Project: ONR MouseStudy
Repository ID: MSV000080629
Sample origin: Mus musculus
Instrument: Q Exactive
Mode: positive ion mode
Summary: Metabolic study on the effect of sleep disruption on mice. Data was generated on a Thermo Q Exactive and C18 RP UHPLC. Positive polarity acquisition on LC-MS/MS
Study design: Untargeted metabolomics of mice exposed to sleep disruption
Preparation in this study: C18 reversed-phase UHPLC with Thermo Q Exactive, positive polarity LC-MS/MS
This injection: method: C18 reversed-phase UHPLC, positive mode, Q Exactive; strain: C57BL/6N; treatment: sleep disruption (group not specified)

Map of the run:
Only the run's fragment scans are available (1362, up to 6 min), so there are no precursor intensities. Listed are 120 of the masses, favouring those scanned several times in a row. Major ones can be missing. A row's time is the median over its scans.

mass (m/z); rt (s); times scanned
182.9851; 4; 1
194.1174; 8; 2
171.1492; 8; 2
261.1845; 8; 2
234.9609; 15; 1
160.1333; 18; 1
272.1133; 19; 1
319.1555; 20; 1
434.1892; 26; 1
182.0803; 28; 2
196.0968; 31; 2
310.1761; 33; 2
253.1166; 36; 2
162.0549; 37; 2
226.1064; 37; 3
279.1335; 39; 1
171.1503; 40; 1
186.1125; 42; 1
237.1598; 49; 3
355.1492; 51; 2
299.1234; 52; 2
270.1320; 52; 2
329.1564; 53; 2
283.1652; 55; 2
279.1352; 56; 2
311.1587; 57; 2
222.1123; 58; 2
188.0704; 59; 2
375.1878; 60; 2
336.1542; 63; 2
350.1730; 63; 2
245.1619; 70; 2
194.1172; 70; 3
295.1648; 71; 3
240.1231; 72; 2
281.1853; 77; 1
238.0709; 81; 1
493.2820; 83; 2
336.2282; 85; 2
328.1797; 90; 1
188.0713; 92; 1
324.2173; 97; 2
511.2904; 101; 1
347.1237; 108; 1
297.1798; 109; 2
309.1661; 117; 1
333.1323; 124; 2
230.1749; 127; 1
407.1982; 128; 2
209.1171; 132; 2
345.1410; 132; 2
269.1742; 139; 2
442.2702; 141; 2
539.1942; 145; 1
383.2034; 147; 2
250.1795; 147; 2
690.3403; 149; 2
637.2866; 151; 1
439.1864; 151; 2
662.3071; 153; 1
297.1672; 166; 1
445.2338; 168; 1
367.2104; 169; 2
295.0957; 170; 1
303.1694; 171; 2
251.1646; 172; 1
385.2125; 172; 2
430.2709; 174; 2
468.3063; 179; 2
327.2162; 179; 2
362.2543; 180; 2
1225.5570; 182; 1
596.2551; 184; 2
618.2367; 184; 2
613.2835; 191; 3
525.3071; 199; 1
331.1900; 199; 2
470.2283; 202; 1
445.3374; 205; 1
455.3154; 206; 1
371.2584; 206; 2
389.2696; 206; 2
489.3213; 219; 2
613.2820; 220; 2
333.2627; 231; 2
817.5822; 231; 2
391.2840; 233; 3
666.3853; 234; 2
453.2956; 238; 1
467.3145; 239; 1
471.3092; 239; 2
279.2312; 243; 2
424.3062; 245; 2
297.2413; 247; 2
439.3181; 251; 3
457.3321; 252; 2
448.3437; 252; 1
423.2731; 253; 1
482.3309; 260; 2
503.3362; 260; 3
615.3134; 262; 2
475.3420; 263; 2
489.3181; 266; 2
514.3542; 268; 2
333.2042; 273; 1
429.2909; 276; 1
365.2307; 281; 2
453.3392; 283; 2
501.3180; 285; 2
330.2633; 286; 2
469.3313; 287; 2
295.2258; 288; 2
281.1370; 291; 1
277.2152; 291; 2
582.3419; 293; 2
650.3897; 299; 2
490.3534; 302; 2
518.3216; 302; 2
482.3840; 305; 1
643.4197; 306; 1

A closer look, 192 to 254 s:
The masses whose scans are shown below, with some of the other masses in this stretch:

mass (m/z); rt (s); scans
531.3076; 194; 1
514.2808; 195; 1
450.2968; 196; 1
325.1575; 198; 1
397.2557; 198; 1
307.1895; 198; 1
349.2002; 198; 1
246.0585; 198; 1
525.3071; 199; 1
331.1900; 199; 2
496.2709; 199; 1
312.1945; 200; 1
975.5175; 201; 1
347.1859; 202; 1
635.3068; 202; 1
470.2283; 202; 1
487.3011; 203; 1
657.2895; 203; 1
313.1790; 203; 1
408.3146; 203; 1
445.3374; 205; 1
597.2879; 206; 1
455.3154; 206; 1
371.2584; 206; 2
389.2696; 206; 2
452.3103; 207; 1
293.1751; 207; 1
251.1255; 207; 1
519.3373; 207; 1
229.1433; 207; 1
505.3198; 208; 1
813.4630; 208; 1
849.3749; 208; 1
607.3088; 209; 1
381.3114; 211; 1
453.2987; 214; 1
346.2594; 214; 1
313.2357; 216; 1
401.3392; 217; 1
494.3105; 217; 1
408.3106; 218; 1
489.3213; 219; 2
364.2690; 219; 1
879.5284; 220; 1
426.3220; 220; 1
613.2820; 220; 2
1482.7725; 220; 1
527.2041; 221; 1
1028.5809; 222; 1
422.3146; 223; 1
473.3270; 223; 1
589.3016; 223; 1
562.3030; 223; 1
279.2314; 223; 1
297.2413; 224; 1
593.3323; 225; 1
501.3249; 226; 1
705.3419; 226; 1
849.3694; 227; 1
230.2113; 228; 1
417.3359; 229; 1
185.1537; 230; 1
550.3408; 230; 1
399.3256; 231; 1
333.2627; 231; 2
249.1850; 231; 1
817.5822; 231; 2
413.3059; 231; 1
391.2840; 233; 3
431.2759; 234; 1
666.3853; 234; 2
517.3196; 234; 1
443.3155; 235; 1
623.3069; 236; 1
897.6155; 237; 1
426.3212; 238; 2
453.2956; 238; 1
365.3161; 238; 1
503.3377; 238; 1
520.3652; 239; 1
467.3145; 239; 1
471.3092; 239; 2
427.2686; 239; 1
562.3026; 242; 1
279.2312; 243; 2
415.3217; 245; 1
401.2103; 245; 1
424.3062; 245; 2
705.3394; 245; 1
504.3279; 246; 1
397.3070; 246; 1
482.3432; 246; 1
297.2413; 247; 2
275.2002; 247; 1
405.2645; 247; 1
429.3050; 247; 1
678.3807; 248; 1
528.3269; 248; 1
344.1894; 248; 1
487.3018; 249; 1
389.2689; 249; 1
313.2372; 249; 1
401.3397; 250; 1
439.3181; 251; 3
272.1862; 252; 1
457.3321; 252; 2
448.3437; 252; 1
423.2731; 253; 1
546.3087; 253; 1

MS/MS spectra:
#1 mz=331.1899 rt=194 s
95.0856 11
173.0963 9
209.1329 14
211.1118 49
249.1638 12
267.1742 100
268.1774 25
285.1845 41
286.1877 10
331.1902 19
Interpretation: Composition C20H27O4+; not identified further. Estimated probability 1.00. Class: Prenol lipids.
Peak assignments:
331.1902 = C20H27O4+ (precursor)
285.1845 = C19H25O2+ (CH2O2 lost)
267.1742 = C19H23O+ (CH2O2 + H2O lost)
249.1638 = C19H21+
211.1118 = C15H15O+ (C5H12O3 lost)
209.1329 = C16H17+ (C4H10O4 lost)
173.0963 = C12H13O+ (C8H14O3 lost)
95.0856 = C7H11+

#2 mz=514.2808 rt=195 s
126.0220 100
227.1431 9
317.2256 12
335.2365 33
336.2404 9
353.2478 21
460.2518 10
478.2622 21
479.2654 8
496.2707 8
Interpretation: Tentatively 7-oxo-taurodeoxycholate, CC(CCC(=O)NCCS(=O)(=O)O)C1CCC2C3C(=O)CC4CC(O)CCC4(C)C3CC(O)C12C (C26H43NO7S, [M+H]+). Estimated probability 0.53. Class: Steroids and steroid derivatives.
Structure candidates for C26H43NO7S [M+H]+, most likely first:
7-oxo-taurodeoxycholate, CC(CCC(=O)NCCS(=O)(=O)O)C1CCC2C3C(=O)CC4CC(O)CCC4(C)C3CC(O)C12C 0.53
not listed 0.47
Peak assignments:
496.2707 = C26H42NO6S+ (H2O lost)
478.2622 = C26H40NO5S+ (2 H2O lost)
460.2518 = C26H38NO4S+ (3 H2O lost)
353.2478 = C24H33O2+
335.2365 = C24H31O+
317.2256 = C24H29+
227.1431 = C16H19O+
126.0220 = C2H8NO3S+

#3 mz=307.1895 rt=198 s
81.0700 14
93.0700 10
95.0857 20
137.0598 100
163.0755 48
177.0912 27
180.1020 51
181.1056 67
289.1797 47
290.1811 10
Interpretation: Composition C18H27O4+; not identified further. Estimated probability 0.99.
Peak assignments:
289.1797 = C18H25O3+ (H2O lost)
177.0912 = C11H13O2+ (C7H14O2 lost)
163.0755 = C10H11O2+ (C8H16O2 lost)
137.0598 = C8H9O2+ (C10H18O2 lost)
95.0857 = C7H11+
93.0700 = C7H9+
81.0700 = C6H9+

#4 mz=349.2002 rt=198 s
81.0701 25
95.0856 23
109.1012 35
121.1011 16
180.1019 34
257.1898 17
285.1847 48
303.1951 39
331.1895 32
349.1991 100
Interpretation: Composition C20H29O5+; not identified further. Estimated probability 1.00.
Peak assignments:
349.1991 = C20H29O5+ (precursor)
331.1895 = C20H27O4+ (H2O lost)
303.1951 = C19H27O3+ (CH2O2 lost)
285.1847 = C19H25O2+ (CH2O2 + H2O lost)
257.1898 = C18H25O+ (C2H4O4 lost)
109.1012 = C8H13+
95.0856 = C7H11+
81.0701 = C6H9+

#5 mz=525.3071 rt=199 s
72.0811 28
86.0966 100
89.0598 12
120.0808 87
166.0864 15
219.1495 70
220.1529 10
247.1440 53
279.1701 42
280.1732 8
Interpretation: Likely formula C29H40N4O5 ([M+H]+, ion C29H41N4O5+). Estimated probability 0.93.
Peak assignments:
279.1701 = C15H23N2O3+
247.1440 = C14H19N2O2+
219.1495 = C13H19N2O+
166.0864 = C9H12NO2+
120.0808 = C8H10N+
86.0966 = C5H12N+
72.0811 = C4H10N+

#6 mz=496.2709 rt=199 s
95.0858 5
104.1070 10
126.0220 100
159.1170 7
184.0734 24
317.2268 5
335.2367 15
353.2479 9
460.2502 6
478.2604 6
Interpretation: Elutes with scan 2, and the two masses fit one molecule, C26H43NO7S, as [M+H]+ there and [M+H-H2O]+ here. So this ion is probably C26H42NO6S+.
Peak assignments:
478.2604 = C26H40NO5S+ (H2O lost)
460.2502 = C26H38NO4S+ (2 H2O lost)
353.2479 = C24H33O2+
335.2367 = C24H31O+
317.2268 = C24H29+
159.1170 = C12H15+
126.0220 = C2H8NO3S+
104.1070 = C5H14NO+
95.0858 = C7H11+

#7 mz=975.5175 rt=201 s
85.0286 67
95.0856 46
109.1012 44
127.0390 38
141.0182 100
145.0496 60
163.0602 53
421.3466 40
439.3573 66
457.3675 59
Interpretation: Composition C48H79O20+; not identified further. Estimated probability 1.00.
Peak assignments:
457.3675 = C30H49O3+
439.3573 = C30H47O2+
421.3466 = C30H45O+
163.0602 = C6H11O5+
145.0496 = C6H9O4+
141.0182 = C6H5O4+
127.0390 = C6H7O3+
109.1012 = C8H13+
95.0856 = C7H11+
85.0286 = C4H5O2+

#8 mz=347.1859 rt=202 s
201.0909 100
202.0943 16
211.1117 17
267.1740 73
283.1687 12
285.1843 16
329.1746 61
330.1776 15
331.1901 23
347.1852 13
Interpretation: Composition C20H27O5+; not identified further. Estimated probability 1.00.
Peak assignments:
347.1852 = C20H27O5+ (precursor)
329.1746 = C20H25O4+ (H2O lost)
285.1843 = C19H25O2+ (CH2O3 lost)
283.1687 = C19H23O2+ (CH2O2 + H2O lost)
267.1740 = C19H23O+ (CH4O4 lost)
211.1117 = C15H15O+ (C5H12O4 lost)
201.0909 = C13H13O2+ (C7H14O3 lost)

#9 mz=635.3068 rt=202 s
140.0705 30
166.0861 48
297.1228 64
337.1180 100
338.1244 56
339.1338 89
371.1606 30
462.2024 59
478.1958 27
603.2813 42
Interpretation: Likely formula C34H42N4O8 ([M+H]+, ion C34H43N4O8+). Estimated probability 0.91. Class: Tetrapyrroles and derivatives.
Structure candidates for C34H42N4O8 [M+H]+, most likely first:
CCC1=C(C)C(Cc2[nH]c(C3c4[nH]c(CC5NC(=O)C(C)=C5CCO)c(C)c4C(=O)C3C(=O)OC)c(CCC(=O)O)c2C)NC1=O (in silico) 0.12
not listed 0.88
Peak assignments:
603.2813 = C33H39N4O7+ (CH4O lost)
478.1958 = C26H28N3O6+ (C8H15NO2 lost)
462.2024 = C26H28N3O5+ (C8H15NO3 lost)
371.1606 = C20H23N2O5+
339.1338 = C19H19N2O4+
338.1244 = C16H20NO7+
337.1180 = C19H17N2O4+
297.1228 = C17H17N2O3+
166.0861 = C9H12NO2+
140.0705 = C7H10NO2+

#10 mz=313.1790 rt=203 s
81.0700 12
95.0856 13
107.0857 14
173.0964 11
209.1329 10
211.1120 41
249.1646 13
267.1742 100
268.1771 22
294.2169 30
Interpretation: Composition C20H25O3+; not identified further. Estimated probability 1.00.
Peak assignments:
267.1742 = C19H23O+ (CH2O2 lost)
249.1646 = C19H21+ (CH2O2 + H2O lost)
211.1120 = C15H15O+ (C5H10O2 lost)
209.1329 = C16H17+ (C4H8O3 lost)
173.0964 = C12H13O+ (C8H12O2 lost)
107.0857 = C8H11+
95.0856 = C7H11+
81.0700 = C6H9+

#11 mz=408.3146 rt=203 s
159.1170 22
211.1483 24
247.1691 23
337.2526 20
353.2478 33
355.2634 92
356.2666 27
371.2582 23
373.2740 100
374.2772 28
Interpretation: Low-mass fragments fit 159.1170 C12H15+.

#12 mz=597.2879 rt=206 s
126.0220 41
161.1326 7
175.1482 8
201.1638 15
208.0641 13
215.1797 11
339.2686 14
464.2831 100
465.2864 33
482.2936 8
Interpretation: [M+NH4]+ of C26H45NO9S2: Taurochenodeoxycholic acid 3-sulfate, CC(CCC(=O)NCCS(=O)(=O)O)C1CCC2C3C(O)CC4CC(OS(=O)(=O)O)CCC4(C)C3CCC12C, or an isomer much like it. Estimated probability 0.91. Class: Steroids and steroid derivatives.
Structure candidates for C26H45NO9S2 [M+NH4]+, most likely first:
Taurochenodeoxycholic acid 3-sulfate, CC(CCC(=O)NCCS(=O)(=O)O)C1CCC2C3C(O)CC4CC(OS(=O)(=O)O)CCC4(C)C3CCC12C 0.38
Taurochenodeoxycholic acid 7-sulfate, CC(CCC(=O)NCCS(=O)(=O)O)C1CCC2C3C(OS(=O)(=O)O)CC4CC(O)CCC4(C)C3CCC12C 0.12
taurodeoxycholic acid 3-sulfate, CC(CCC(=O)NCCS(=O)(=O)O)C1CCC2C3CCC4CC(OS(=O)(=O)O)CCC4(C)C3CC(O)C12C 0.09
not listed 0.41
Peak assignments:
482.2936 = C23H48NO5S2+ (C3HNO4 lost)
339.2686 = C24H35O+
215.1797 = C16H23+
208.0641 = C7H14NO4S+
201.1638 = C15H21+
175.1482 = C13H19+
161.1326 = C12H17+
126.0220 = C2H8NO3S+

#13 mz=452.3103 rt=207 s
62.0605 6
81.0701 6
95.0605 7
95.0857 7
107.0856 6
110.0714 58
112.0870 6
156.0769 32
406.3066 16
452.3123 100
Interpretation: Likely formula C24H41N3O5 ([M+H]+, ion C24H42N3O5+). Estimated probability 0.73.
Structure candidates for C24H41N3O5 [M+H]+, most likely first:
O=C(O)CCCCCCCCCCCCCCCCC(=O)NC(Cc1cnc[nH]1)C(=O)O (in silico) 0.11
not listed 0.89
Peak assignments:
452.3123 = C24H42N3O5+ (precursor)
406.3066 = C23H40N3O3+ (CH2O2 lost)
156.0769 = C6H10N3O2+
112.0870 = C5H10N3+
110.0714 = C5H8N3+
107.0856 = C8H11+
95.0857 = C7H11+
95.0605 = C5H7N2+
81.0701 = C6H9+
62.0605 = C2H8NO+

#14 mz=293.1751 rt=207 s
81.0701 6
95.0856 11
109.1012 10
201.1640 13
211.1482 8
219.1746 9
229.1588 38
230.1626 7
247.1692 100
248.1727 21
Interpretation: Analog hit: a known compound | CC(C(=O)O)=C1CCC2(C)CCC(O)C(C)C2C1=O | [M+H]+ | delta +26.0157 | +C2H2. That gives C17H24O4 ([M+H]+). The formula is firmer than the structure.
Peak assignments:
247.1692 = C16H23O2+ (CH2O2 lost)
229.1588 = C16H21O+ (CH2O2 + H2O lost)
219.1746 = C15H23O+ (C2H2O3 lost)
211.1482 = C16H19+
201.1640 = C15H21+ (C2H4O4 lost)
109.1012 = C8H13+ (C9H12O4 lost)
95.0856 = C7H11+ (C10H14O4 lost)
81.0701 = C6H9+

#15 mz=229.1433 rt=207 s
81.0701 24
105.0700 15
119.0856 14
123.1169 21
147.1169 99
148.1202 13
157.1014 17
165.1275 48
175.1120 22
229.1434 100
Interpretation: Tentative: FA 12:2;O2 (C12H20O4, [M+H]+). Compound class: fatty acid.
Peak assignments:
229.1434 = C12H21O4+ (precursor)
175.1120 = C12H15O+ (3 H2O lost)
165.1275 = C11H17O+ (CH2O2 + H2O lost)
157.1014 = C12H13+
147.1169 = C11H15+
123.1169 = C9H15+ (C3H6O4 lost)
119.0856 = C9H11+
105.0700 = C8H9+
81.0701 = C6H9+ (C6H12O4 lost)

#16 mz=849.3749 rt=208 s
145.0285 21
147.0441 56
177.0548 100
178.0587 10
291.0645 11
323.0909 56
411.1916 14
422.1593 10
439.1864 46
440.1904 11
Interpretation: Unassigned.

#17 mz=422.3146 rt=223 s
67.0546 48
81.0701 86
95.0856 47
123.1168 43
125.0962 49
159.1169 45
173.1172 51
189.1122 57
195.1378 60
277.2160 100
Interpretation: Likely the lipid MG 18:1;O3 (C21H40O7, [M+NH4]+). Estimated probability 0.83.
Peak assignments:
277.2160 = C18H29O2+
195.1378 = C12H19O2+
189.1122 = C9H17O4+
173.1172 = C9H17O3+
159.1169 = C12H15+
125.0962 = C8H13O+
123.1168 = C9H15+
95.0856 = C7H11+
81.0701 = C6H9+
67.0546 = C5H7+

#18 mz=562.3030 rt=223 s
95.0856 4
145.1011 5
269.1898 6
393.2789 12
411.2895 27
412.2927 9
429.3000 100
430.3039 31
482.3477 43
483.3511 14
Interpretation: Tentative composition C27H48NO9S+.

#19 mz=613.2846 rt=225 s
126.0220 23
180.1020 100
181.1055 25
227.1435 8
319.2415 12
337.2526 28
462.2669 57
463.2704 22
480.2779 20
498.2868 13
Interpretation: Tentatively 3-Sulfocholyltaurine, CC(CCC(=O)NCCS(=O)(=O)O)C1CCC2C3C(O)CC4CC(OS(=O)(=O)O)CCC4(C)C3CC(O)C12C or a related isomer (C26H45NO10S2, [M+NH4]+). Estimated probability 0.51. Class: Steroids and steroid derivatives.
Structure candidates for C26H45NO10S2 [M+NH4]+, most likely first:
3-Sulfocholyltaurine, CC(CCC(=O)NCCS(=O)(=O)O)C1CCC2C3C(O)CC4CC(OS(=O)(=O)O)CCC4(C)C3CC(O)C12C 0.13
CC(CCC(=O)NCCS(=O)(=O)O)C1CCC2C3C(OS(=O)(=O)O)CC4CC(O)CCC4(C)C3CC(O)C12C 0.06
CC(CCC(=O)NCCS(=O)(=O)O)C1CCC2C3C(OS(=O)(=O)O)C(O)C4CC(O)CCC4(C)C3CCC12C 0.04
not listed 0.77
Peak assignments:
462.2669 = C22H40NO9+ (C4H9NOS2 lost)
227.1435 = C16H19O+
180.1020 = C10H14NO2+
126.0220 = C2H8NO3S+

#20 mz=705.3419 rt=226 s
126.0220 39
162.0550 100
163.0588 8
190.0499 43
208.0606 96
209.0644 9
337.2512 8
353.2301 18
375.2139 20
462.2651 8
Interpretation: Not annotated.

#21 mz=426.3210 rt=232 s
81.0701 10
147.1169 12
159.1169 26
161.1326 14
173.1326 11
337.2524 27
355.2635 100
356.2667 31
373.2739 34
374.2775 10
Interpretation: [M+NH4]+ of C24H40O5: cholic acid, CC(CCC(=O)O)C1CCC2C3C(O)CC4CC(O)CCC4(C)C3CC(O)C12C, or an isomer much like it. Estimated probability 0.97. Class: Steroids and steroid derivatives.
Structure candidates for C24H40O5 [M+NH4]+, most likely first:
cholic acid, CC(CCC(=O)O)C1CCC2C3C(O)CC4CC(O)CCC4(C)C3CC(O)C12C 0.44
Muricholic acid, CC(CCC(=O)O)C1CCC2C3C(O)C(O)C4CC(O)CCC4(C)C3CCC12C 0.10
CC(CCC(=O)O)C1C(O)CC2C3C(O)CC4CCCCC4(C)C3CC(O)C21C 0.07
CC(CCC(=O)O)C1CC(O)C2C3CCC4CC(O)CCC4(C)C3C(O)CC12C 0.05
1,3,12-Trihydroxycholan-24-oic acid, CC(CCC(=O)O)C1CCC2C3CCC4CC(O)CC(O)C4(C)C3CC(O)C12C 0.04
not listed 0.30
Peak assignments:
373.2739 = C24H37O3+ (2 H2O + NH3 lost)
355.2635 = C24H35O2+
337.2524 = C24H33O+
173.1326 = C13H17+
161.1326 = C12H17+
159.1169 = C12H15+
147.1169 = C11H15+
81.0701 = C6H9+

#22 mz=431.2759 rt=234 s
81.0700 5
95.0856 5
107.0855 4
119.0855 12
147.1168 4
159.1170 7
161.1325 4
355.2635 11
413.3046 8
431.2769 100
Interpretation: Elutes with scan 21, and together they fit one molecule, C24H40O5, as [M+NH4]+ there and [M+Na]+ here. That would make the ion C24H40NaO5+.
Peak assignments:
431.2769 = C24H40NaO5+ (precursor)
355.2635 = C24H35O2+
161.1325 = C12H17+
159.1170 = C12H15+
147.1168 = C11H15+
119.0855 = C9H11+
107.0855 = C8H11+
95.0856 = C7H11+
81.0700 = C6H9+

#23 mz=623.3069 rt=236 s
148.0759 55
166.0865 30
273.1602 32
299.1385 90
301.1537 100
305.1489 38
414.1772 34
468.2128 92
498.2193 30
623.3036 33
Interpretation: Likely formula C33H42N4O8 ([M+H]+, ion C33H43N4O8+). Estimated probability 0.93. Class: Tetrapyrroles and derivatives.
Peak assignments:
623.3036 = C33H43N4O8+ (precursor)
468.2128 = C25H30N3O6+ (C8H13NO2 lost)
305.1489 = C16H21N2O4+
301.1537 = C17H21N2O3+
299.1385 = C17H19N2O3+
273.1602 = C16H21N2O2+
166.0865 = C9H12NO2+
148.0759 = C9H10NO+

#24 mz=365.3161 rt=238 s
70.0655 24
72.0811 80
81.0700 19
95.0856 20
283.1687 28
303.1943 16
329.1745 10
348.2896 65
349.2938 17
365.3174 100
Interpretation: Tentatively the lipid FA 18:3;O amide of putrescine (C22H40N2O2, [M+H]+). Estimated probability 0.82.
Peak assignments:
365.3174 = C22H41N2O2+ (precursor)
348.2896 = C22H38NO2+ (NH3 lost)
95.0856 = C7H11+
81.0700 = C6H9+
72.0811 = C4H10N+
70.0655 = C4H8N+

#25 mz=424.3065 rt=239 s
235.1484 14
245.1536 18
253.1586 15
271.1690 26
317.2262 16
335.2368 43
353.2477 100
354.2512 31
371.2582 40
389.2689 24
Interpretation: Likely 7-Ketodeoxycholic acid, CC(CCC(=O)O)C1CCC2C3C(=O)CC4CC(O)CCC4(C)C3CC(O)C12C or a close isomer (C24H38O5, [M+NH4]+). Estimated probability 0.82. Class: Steroids and steroid derivatives.
Structure candidates for C24H38O5 [M+NH4]+, most likely first:
7-Ketodeoxycholic acid, CC(CCC(=O)O)C1CCC2C3C(=O)CC4CC(O)CCC4(C)C3CC(O)C12C 0.45
not listed 0.55
Peak assignments:
389.2689 = C24H37O4+ (H2O + NH3 lost)
371.2582 = C24H35O3+ (2 H2O + NH3 lost)
353.2477 = C24H33O2+
335.2368 = C24H31O+

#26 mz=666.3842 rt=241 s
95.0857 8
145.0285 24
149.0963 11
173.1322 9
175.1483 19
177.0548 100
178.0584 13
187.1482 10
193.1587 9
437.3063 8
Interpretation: Tentative composition C35H56NO11+. Estimated probability 0.76.
Peak assignments:
437.3063 = C29H41O3+
193.1587 = C13H21O+
187.1482 = C14H19+
177.0548 = C10H9O3+
175.1483 = C13H19+
173.1322 = C13H17+
149.0963 = C10H13O+
145.0285 = C9H5O2+
95.0857 = C7H11+

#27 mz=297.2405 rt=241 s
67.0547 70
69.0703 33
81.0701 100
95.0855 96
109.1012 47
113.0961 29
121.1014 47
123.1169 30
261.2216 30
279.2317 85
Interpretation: Tentative composition C18H33O3+. This scan alone may not settle the call. Estimated probability 0.89.
Peak assignments:
279.2317 = C18H31O2+ (H2O lost)
261.2216 = C18H29O+ (2 H2O lost)
123.1169 = C9H15+ (C9H18O3 lost)
113.0961 = C7H13O+ (C11H20O2 lost)
109.1012 = C8H13+ (C10H20O3 lost)
95.0855 = C7H11+
81.0701 = C6H9+
69.0703 = C5H9+
67.0547 = C5H7+

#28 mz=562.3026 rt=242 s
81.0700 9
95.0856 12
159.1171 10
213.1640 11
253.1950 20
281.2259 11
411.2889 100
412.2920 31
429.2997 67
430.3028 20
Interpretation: Likely formula C27H44O9S ([M+NH4]+, ion C27H48NO9S+).

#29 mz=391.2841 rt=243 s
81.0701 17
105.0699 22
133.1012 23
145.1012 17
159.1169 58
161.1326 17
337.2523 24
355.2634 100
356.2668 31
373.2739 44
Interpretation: Likely cholic acid, CC(CCC(=O)O)C1CCC2C3C(O)CC4CC(O)CCC4(C)C3CC(O)C12C or a close isomer (C24H40O5, [M+H-H2O]+). Estimated probability 0.74. Class: Steroids and steroid derivatives.
Structure candidates, most likely first:
cholic acid, CC(CCC(=O)O)C1CCC2C3C(O)CC4CC(O)CCC4(C)C3CC(O)C12C as [M+H-H2O]+ 0.35
CC(CCC(=O)O)C1CCC2C3CCC4CC(O)CCC4(C)C34OC4CC12C as [M+H]+ 0.04
3beta-Hydroxy-11-oxo-5beta-cholan-24-oic Acid, CC(CCC(=O)O)C1CCC2C3CCC4CC(O)CCC4(C)C3C(=O)CC12C as [M+H]+ 0.04
CC(CCC(=O)O)C1CCC2C3C(O)CC4CC(O)CCC4(C)C3C(O)CC12C as [M+H-H2O]+ 0.04
3alpha,12alpha,15alpha-Trihydroxy-5beta-cholan-24-oic Acid, CC(CCC(=O)O)C1CC(O)C2C3CCC4CC(O)CCC4(C)C3CC(O)C12C as [M+H-H2O]+ 0.04
not listed 0.49
Peak assignments:
373.2739 = C24H37O3+ (H2O lost)
355.2634 = C24H35O2+ (2 H2O lost)
337.2523 = C24H33O+ (3 H2O lost)
161.1326 = C12H17+
159.1169 = C12H15+
145.1012 = C11H13+
105.0699 = C8H9+
81.0701 = C6H9+

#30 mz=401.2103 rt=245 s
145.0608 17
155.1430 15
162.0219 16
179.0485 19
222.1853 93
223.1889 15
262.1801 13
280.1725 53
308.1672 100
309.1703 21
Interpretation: Likely formula C19H32N2O5S ([M+H]+, ion C19H33N2O5S+). Estimated probability 0.80. Class: Carboxylic acids and derivatives.
Peak assignments:
308.1672 = C17H26NO2S+ (C2H7NO3 lost)
280.1725 = C16H26NOS+ (C3H7NO4 lost)
262.1801 = C16H24NO2+ (C3H9NO3S lost)
222.1853 = C14H24NO+ (C5H9NO4S lost)
162.0219 = C5H8NO3S+
155.1430 = C10H19O+
145.0608 = C5H9N2O3+

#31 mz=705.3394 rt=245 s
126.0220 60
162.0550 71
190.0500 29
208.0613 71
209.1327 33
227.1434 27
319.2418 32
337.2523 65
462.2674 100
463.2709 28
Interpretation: No annotation.

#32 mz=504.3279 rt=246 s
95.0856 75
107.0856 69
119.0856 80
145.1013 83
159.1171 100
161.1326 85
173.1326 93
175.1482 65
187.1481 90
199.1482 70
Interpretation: Low-mass fragments fit 173.1326 C13H17+, 161.1326 C12H17+, 159.1171 C12H15+, 145.1013 C11H13+, 119.0856 C9H11+, 107.0856 C8H11+, 95.0856 C7H11+.

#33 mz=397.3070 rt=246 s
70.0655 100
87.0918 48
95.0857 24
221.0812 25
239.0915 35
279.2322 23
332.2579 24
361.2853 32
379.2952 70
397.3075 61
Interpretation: Precursor loses H2O to 379.2952, 2 H2O to 361.2853. Formula candidates: C22H41N2O4+, score 0.89. Top candidate: [M+H]+ of C22H40N2O4. If C22H41N2O4+: assigned ions: 379.2952 C22H39N2O3+, 361.2853 C22H37N2O2+, 332.2579 C21H34NO2+, 279.2322 C18H31O2+, 95.0857 C7H11+, 87.0918 C4H11N2+, 70.0655 C4H8N+.

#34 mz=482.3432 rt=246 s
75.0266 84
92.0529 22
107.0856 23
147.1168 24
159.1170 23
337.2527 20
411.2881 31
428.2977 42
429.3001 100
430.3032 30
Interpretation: Low-mass fragments fit 159.1170 C12H15+, 147.1168 C11H15+, 107.0856 C8H11+.

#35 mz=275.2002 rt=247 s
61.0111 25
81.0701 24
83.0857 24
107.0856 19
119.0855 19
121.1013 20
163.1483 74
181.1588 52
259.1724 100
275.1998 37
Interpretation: Composition C18H27O2+; not identified further. Estimated probability 1.00.
Peak assignments:
275.1998 = C18H27O2+ (precursor)
181.1588 = C12H21O+ (C6H6O lost)
163.1483 = C12H19+ (C6H8O2 lost)
119.0855 = C9H11+ (C9H16O2 lost)
107.0856 = C8H11+ (C10H16O2 lost)
83.0857 = C6H11+ (C12H16O2 lost)
81.0701 = C6H9+ (C12H18O2 lost)

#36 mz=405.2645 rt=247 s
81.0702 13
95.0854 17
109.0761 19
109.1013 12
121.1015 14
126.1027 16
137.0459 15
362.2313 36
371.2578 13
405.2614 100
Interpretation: Likely formula C24H36O5 ([M+H]+, ion C24H37O5+). Estimated probability 0.84. Class: Steroids and steroid derivatives. This scan alone may not settle the call.
Structure candidates for C24H36O5 [M+H]+, most likely first:
6,7-diketolithocholic acid, CC(CCC(=O)O)C1CCC2C3C(=O)C(=O)C4CC(O)CCC4(C)C3CCC12C 0.04
CC(CCC(=O)O)C1CCC2C3CCC4CC(O)C(=O)C(=O)C4(C)C3CCC12C 0.04
2beta,3beta-Dihydroxy-6-oxo-5alpha-chol-7-en-24-oic acid, CC(CCC(=O)O)C1CCC2C3=CC(=O)C4CC(O)C(O)CC4(C)C3CCC21C 0.04
not listed 0.88
Peak assignments:
405.2614 = C24H37O5+ (precursor)
109.1013 = C8H13+
95.0854 = C7H11+
81.0702 = C6H9+

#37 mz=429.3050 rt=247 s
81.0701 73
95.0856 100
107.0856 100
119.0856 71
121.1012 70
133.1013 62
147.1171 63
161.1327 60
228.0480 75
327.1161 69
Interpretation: Tentatively the lipid CAR 16:2;O2 (C23H41NO6, [M+H]+). The selected precursor is its M+1 isotope peak. Estimated probability 0.52.

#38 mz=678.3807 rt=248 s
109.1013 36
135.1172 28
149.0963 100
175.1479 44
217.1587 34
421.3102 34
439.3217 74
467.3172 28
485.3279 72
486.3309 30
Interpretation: Likely formula C36H52O11 ([M+NH4]+, ion C36H56NO11+). Estimated probability 0.98.
Peak assignments:
485.3279 = C30H45O5+ (C6H11NO6 lost)
467.3172 = C30H43O4+
439.3217 = C29H43O3+
421.3102 = C29H41O2+
217.1587 = C15H21O+
175.1479 = C13H19+
149.0963 = C10H13O+
135.1172 = C10H15+
109.1013 = C8H13+

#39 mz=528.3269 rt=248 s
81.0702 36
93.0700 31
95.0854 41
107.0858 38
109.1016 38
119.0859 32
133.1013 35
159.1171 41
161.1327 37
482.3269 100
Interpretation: Low-mass fragments fit 161.1327 C12H17+, 159.1171 C12H15+, 119.0859 C9H11+, 109.1016 C8H13+, 107.0858 C8H11+, 95.0854 C7H11+, 93.0700 C7H9+, 81.0702 C6H9+. Formula candidates: C24H51NO9P+, score 0.15.

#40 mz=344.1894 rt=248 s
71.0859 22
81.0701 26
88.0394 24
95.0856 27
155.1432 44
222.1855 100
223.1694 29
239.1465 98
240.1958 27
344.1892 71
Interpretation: Likely formula C17H29NO4S ([M+H]+, ion C17H30NO4S+). Estimated probability 0.78. Class: Carboxylic acids and derivatives.
Peak assignments:
344.1892 = C17H30NO4S+ (precursor)
240.1958 = C14H26NO2+ (C3H4O2S lost)
239.1465 = C14H23OS+ (C3H7NO3 lost)
223.1694 = C14H23O2+ (C3H7NO2S lost)
222.1855 = C14H24NO+ (C3H6O3S lost)
155.1432 = C10H19O+ (C7H11NO3S lost)
95.0856 = C7H11+
88.0394 = C3H6NO2+
81.0701 = C6H9+
71.0859 = C5H11+

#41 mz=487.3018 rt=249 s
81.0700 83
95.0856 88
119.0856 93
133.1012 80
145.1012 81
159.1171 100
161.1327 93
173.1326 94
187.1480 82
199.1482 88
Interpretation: Composition C29H43O6+; not identified further. This scan alone may not settle the call. Estimated probability 0.97.
Peak assignments:
199.1482 = C15H19+
187.1480 = C14H19+
173.1326 = C13H17+
161.1327 = C12H17+
159.1171 = C12H15+
145.1012 = C11H13+
119.0856 = C9H11+
95.0856 = C7H11+
81.0700 = C6H9+

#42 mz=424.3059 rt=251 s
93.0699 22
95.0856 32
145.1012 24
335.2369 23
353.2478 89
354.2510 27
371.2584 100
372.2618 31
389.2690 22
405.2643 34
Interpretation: Composition C24H42NO5+; not identified further. Estimated probability 1.00. Class: Steroids and steroid derivatives.
Peak assignments:
389.2690 = C24H37O4+ (H2O + NH3 lost)
371.2584 = C24H35O3+ (2 H2O + NH3 lost)
353.2478 = C24H33O2+
335.2369 = C24H31O+
145.1012 = C11H13+
95.0856 = C7H11+
93.0699 = C7H9+

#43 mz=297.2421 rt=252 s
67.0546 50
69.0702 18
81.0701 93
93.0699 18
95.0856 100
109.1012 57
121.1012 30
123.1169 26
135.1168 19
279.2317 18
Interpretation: Tentatively the lipid FA 18:1;O2 (C18H34O4, [M+H-H2O]+). Estimated probability 0.55.
Peak assignments:
279.2317 = C18H31O2+ (H2O lost)
135.1168 = C10H15+ (C8H18O3 lost)
123.1169 = C9H15+ (C9H18O3 lost)
109.1012 = C8H13+ (C10H20O3 lost)
95.0856 = C7H11+
93.0699 = C7H9+
81.0701 = C6H9+
69.0702 = C5H9+
67.0546 = C5H7+

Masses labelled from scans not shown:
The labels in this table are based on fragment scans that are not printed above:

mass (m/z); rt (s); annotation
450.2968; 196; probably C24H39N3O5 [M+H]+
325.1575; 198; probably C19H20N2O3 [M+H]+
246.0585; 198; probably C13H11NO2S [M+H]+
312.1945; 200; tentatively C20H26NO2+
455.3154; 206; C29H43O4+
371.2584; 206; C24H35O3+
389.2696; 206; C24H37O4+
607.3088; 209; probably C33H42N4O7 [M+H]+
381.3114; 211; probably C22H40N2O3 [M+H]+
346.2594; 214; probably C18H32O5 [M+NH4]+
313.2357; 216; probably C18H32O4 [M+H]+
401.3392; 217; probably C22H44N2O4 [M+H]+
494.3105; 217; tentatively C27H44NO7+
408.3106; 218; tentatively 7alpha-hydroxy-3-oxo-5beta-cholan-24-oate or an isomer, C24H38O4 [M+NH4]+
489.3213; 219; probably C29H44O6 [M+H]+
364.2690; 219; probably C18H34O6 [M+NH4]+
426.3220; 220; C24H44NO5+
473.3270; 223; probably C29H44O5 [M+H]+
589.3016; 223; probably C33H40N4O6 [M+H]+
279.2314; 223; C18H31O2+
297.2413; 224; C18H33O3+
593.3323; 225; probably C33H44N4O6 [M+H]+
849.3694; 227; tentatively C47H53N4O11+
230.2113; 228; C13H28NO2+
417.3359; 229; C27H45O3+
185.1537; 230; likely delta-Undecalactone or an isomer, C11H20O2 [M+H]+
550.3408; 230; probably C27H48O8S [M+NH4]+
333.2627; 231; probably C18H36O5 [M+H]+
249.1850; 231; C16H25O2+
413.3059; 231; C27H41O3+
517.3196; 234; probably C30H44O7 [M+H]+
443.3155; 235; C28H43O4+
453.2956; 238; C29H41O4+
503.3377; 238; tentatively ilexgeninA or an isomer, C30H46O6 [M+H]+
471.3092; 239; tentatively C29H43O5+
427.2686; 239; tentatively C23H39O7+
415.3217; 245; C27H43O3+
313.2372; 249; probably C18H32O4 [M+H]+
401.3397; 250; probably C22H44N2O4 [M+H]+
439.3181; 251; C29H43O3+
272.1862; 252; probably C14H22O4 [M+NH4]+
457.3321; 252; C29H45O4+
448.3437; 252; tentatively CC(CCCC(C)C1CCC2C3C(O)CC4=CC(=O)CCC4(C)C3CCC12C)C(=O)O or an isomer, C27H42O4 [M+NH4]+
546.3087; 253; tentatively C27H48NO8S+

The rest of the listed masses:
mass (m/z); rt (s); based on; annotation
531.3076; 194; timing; probably [M+NH4]+ of the molecule that gives 514.2808 (tentatively 7-oxo-taurodeoxycholate)
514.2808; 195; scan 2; tentatively 7-oxo-taurodeoxycholate, C26H43NO7S [M+H]+
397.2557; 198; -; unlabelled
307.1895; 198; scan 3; C18H27O4+
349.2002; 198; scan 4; C20H29O5+
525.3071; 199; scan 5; probably C29H40N4O5 [M+H]+
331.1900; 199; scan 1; C20H27O4+
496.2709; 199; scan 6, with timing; probably [M+H-H2O]+ of the molecule that gives 514.2808 (tentatively 7-oxo-taurodeoxycholate)
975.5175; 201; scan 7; C48H79O20+
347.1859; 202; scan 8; C20H27O5+
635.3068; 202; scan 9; probably C34H42N4O8 [M+H]+
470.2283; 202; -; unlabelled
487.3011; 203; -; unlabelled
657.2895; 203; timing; probably [M+Na]+ of the molecule that gives 635.3068 (C34H42N4O8)
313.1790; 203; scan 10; C20H25O3+
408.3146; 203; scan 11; unlabelled
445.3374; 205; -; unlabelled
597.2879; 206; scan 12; Taurochenodeoxycholic acid 3-sulfate or an isomer, C26H45NO9S2 [M+NH4]+
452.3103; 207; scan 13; probably C24H41N3O5 [M+H]+
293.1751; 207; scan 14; probably C17H24O4 [M+H]+
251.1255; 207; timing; probably [M+Na]+ of the molecule that gives 229.1433 (tentatively FA 12:2;O2 or an isomer)
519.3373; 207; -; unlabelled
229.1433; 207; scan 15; tentatively FA 12:2;O2 or an isomer, C12H20O4 [M+H]+
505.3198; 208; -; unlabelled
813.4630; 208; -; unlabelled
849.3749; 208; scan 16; unlabelled
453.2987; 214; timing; probably [M+H-2H2O]+ of the molecule that gives 489.3213 (C29H44O6)
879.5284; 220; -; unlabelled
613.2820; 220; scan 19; tentatively 3-Sulfocholyltaurine or an isomer, C26H45NO10S2 [M+NH4]+
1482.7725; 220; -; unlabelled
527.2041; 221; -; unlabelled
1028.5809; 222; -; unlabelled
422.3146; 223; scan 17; likely MG 18:1;O3, C21H40O7 [M+NH4]+
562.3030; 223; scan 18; tentatively C27H48NO9S+
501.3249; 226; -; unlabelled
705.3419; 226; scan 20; unlabelled
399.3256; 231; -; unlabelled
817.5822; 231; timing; probably [2M+H]+ of the molecule that gives 391.2840 (likely cholic acid or an isomer)
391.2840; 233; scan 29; likely cholic acid or an isomer, C24H40O5 [M+H-H2O]+
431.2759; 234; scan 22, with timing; probably [M+Na]+ of the molecule that gives 426.3212 (cholic acid or an isomer)
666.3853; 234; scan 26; tentatively C35H56NO11+
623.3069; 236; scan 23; probably C33H42N4O8 [M+H]+
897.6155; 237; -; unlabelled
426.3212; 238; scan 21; cholic acid or an isomer, C24H40O5 [M+NH4]+
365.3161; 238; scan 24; tentatively FA 18:3;O amide of putrescine, C22H40N2O2 [M+H]+
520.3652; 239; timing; probably [M+NH4]+ of the molecule that gives 503.3377 (tentatively ilexgeninA or an isomer)
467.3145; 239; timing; probably [M+H-2H2O]+ of the molecule that gives 503.3377 (tentatively ilexgeninA or an isomer)
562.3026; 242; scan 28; probably C27H44O9S [M+NH4]+
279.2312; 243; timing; probably [M+H-2H2O]+ of the molecule that gives 297.2413 (tentatively FA 18:1;O2)
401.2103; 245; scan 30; probably C19H32N2O5S [M+H]+
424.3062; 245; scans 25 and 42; likely 7-Ketodeoxycholic acid or an isomer, C24H38O5 [M+NH4]+
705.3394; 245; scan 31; unlabelled
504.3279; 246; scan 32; unlabelled
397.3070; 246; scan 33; unlabelled
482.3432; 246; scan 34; unlabelled
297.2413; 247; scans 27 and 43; tentatively FA 18:1;O2, C18H34O4 [M+H-H2O]+
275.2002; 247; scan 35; C18H27O2+
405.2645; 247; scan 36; probably C24H36O5 [M+H]+
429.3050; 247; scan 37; perhaps an isotope peak of C23H42NO6+
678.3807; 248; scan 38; probably C36H52O11 [M+NH4]+
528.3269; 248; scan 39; unlabelled
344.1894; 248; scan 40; probably C17H29NO4S [M+H]+
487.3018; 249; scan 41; probably C29H43O6+
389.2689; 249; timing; probably [M+H-H2O]+ of the molecule that gives 424.3062 (likely 7-Ketodeoxycholic acid or an isomer)
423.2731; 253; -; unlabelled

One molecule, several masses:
- At 195 s, 3 masses probably come from one molecule, tentatively 7-oxo-taurodeoxycholate (C26H43NO7S): 514.2808 [M+H]+, 531.3076 [M+NH4]+ and 496.2709 [M+H-H2O]+.
- At 202 s, 2 masses probably come from one molecule, C34H42N4O8: 635.3068 [M+H]+ and 657.2895 [M+Na]+.
- At 207 s, 2 masses probably come from one molecule, tentatively FA 12:2;O2 or an isomer (C12H20O4): 229.1433 [M+H]+ and 251.1255 [M+Na]+.
- At 219 s, 2 masses probably come from one molecule, C29H44O6: 489.3213 [M+H]+ and 453.2987 [M+H-2H2O]+.
- At 233 s, 2 masses probably come from one molecule, likely cholic acid or an isomer (C24H40O5): 391.2840 [M+H-H2O]+ and 817.5822 [2M+H]+.
- At 238 s, 2 masses probably come from one molecule, cholic acid or an isomer (C24H40O5): 426.3212 [M+NH4]+ and 431.2759 [M+Na]+.
- At 238 s, 3 masses probably come from one molecule, tentatively ilexgeninA or an isomer (C30H46O6): 503.3377 [M+H]+, 520.3652 [M+NH4]+ and 467.3145 [M+H-2H2O]+.
- At 245 s, 2 masses probably come from one molecule, likely 7-Ketodeoxycholic acid or an isomer (C24H38O5): 424.3062 [M+NH4]+ and 389.2689 [M+H-H2O]+.
- At 247 s, 2 masses probably come from one molecule, tentatively FA 18:1;O2 (C18H34O4): 297.2413 [M+H-H2O]+ and 279.2312 [M+H-2H2O]+.